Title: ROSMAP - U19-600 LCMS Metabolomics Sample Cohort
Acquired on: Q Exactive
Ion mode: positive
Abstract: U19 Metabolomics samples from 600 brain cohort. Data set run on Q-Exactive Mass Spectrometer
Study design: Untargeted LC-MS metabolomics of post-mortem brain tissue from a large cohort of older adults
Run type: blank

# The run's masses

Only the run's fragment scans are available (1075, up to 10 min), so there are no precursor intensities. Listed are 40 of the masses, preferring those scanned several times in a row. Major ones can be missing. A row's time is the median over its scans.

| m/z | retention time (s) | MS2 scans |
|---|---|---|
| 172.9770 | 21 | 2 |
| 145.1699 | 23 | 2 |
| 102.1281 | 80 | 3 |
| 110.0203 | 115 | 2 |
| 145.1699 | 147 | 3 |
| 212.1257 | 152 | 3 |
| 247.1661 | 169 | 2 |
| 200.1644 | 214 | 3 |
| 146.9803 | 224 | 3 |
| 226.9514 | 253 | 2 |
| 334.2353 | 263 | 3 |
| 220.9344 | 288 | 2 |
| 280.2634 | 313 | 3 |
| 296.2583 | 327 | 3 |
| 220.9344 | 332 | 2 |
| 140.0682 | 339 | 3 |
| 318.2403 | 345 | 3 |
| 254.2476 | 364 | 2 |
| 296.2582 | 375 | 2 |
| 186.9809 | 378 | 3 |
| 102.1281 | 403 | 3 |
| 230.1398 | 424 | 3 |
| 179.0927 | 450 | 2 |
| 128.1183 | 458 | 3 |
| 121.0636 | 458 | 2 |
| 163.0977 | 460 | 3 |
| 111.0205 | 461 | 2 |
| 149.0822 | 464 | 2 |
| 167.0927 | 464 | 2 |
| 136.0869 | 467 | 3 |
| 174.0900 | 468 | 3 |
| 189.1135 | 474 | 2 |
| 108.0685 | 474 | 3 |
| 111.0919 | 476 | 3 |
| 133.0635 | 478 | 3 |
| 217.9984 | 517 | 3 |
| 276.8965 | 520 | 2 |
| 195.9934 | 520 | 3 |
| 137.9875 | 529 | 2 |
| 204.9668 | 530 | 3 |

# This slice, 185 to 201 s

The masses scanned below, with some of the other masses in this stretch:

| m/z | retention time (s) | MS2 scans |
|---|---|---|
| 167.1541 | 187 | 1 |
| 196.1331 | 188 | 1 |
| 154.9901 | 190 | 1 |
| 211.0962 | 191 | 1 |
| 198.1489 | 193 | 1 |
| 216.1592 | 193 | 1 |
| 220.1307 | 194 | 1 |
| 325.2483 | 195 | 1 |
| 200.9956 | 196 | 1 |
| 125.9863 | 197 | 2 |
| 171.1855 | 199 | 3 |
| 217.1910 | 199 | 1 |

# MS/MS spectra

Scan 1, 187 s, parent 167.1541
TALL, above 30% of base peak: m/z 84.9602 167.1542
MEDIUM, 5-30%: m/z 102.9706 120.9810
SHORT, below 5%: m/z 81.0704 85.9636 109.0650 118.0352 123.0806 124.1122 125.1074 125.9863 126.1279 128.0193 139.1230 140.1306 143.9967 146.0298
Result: Ion formula probably C10H19N2+. The call may need more than this one scan. Some main peaks are unassigned, so the spectrum may be mixed.

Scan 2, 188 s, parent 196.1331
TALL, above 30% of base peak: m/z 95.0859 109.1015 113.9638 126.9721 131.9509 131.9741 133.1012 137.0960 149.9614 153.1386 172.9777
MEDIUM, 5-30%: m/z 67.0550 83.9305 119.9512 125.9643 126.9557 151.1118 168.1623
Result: Composition C11H18NO2+; not identified further. Some main peaks are unassigned, so the spectrum may be mixed.

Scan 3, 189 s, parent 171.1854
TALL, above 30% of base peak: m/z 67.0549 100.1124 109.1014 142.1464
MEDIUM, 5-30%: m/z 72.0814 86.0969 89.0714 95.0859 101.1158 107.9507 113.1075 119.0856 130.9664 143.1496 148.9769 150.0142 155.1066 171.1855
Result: Likely formula C10H22N2 ([M+H]+, ion C10H23N2+).
Peak assignments: 67.0549 = C5H7+; 72.0814 = C4H10N+ (loss of C6H13N); 86.0969 = C5H12N+ (loss of C5H11N); 100.1124 = C6H14N+ (loss of C4H9N); 113.1075 = C6H13N2+ (loss of C4H10); 171.1855 = precursor

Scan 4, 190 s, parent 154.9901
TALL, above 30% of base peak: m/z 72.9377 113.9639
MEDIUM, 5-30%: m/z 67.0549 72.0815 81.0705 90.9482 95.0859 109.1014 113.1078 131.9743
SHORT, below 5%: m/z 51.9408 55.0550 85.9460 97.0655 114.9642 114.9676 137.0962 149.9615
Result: Likely iron adduct ion: FeC4H7N2O+.

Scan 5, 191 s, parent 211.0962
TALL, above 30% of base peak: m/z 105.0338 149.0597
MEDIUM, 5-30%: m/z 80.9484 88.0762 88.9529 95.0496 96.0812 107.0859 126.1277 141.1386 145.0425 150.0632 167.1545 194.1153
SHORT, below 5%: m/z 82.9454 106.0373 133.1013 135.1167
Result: [M+H]+ of C11H14O4, probably 2-(2-Hydroxyethoxy)ethyl benzoate, O=C(OCCOCCO)c1ccccc1. Likely class: Benzene and substituted derivatives. This scan alone may not settle the call.
Peak assignments: 95.0496 = C6H7O+ (loss of C5H8O3); 105.0338 = C7H5O+ benzoyl; 107.0859 = C8H11+ (loss of C3H4O4); 133.1013 = C10H13+ (loss of CH2O4); 149.0597 = C9H9O2+ (loss of C2H6O2)
Chance of each structure for C11H14O4 [M+H]+: 0.71 2-(2-Hydroxyethoxy)ethyl benzoate, O=C(OCCOCCO)c1ccccc1; 0.29 other

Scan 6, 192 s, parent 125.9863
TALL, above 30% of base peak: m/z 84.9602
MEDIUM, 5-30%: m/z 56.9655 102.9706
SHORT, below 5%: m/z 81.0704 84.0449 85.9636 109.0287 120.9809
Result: Likely calcium adduct ion: CaC3H4NO2+.

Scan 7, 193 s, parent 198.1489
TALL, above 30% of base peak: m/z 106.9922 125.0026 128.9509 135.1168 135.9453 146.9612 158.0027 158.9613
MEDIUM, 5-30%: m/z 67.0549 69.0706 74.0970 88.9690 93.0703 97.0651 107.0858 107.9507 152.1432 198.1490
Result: Ion formula probably C11H20NO2+. This scan alone may not settle the call. Some main peaks are unassigned, so the spectrum may be mixed.

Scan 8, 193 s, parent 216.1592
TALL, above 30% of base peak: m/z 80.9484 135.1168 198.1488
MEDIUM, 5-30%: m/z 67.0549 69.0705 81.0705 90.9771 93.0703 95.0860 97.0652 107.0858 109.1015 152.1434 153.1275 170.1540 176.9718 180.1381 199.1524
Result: Likely formula C11H21NO3 ([M+H]+, ion C11H22NO3+).
Peak assignments: 67.0549 = C5H7+ (loss of C6H15NO3); 69.0705 = C5H9+ (loss of C6H13NO3); 81.0705 = C6H9+ (loss of C5H13NO3); 93.0703 = C7H9+; 95.0860 = C7H11+ (loss of C4H11NO3); 97.0652 = C6H9O+ (loss of C5H13NO2); 107.0858 = C8H11+; 109.1015 = C8H13+ (loss of C3H9NO3); 135.1168 = C10H15+; 152.1434 = C10H18N+ (loss of CH2O2 + H2O); 153.1275 = C10H17O+ (loss of CH5NO2); 170.1540 = C10H20NO+ (loss of CH2O2); 180.1381 = C11H18NO+ (loss of 2 H2O); 198.1488 = C11H20NO2+ (loss of H2O)
Chance of each structure for C11H21NO3 [M+H]+: 0.17 11-amino-11-oxoundecanoic acid, NC(=O)CCCCCCCCCC(=O)O (in silico); 0.83 other

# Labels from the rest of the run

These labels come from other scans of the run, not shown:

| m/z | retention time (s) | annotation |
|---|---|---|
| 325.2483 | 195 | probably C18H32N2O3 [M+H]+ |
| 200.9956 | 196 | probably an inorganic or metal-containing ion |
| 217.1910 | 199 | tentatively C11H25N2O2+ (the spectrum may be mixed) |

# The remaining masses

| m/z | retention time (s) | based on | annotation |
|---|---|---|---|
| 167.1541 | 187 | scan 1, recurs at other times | tentatively C10H19N2+ (the spectrum may be mixed) (perhaps background, or a peak's tail) |
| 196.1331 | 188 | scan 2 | probably C11H18NO2+ (the spectrum may be mixed) |
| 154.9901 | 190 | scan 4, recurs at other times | probably an iron adduct ion (perhaps background, or a peak's tail) |
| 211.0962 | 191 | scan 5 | likely 2-(2-Hydroxyethoxy)ethyl benzoate, C11H14O4 [M+H]+, usually a lab contaminant |
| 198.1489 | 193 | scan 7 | tentatively C11H20NO2+ (the spectrum may be mixed) |
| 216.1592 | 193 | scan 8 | probably C11H21NO3 [M+H]+ |
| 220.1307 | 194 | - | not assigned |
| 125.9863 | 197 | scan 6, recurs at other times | probably a calcium adduct ion (perhaps background, or a peak's tail) |
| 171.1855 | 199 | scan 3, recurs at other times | probably C10H22N2 [M+H]+ (perhaps background, or a peak's tail) |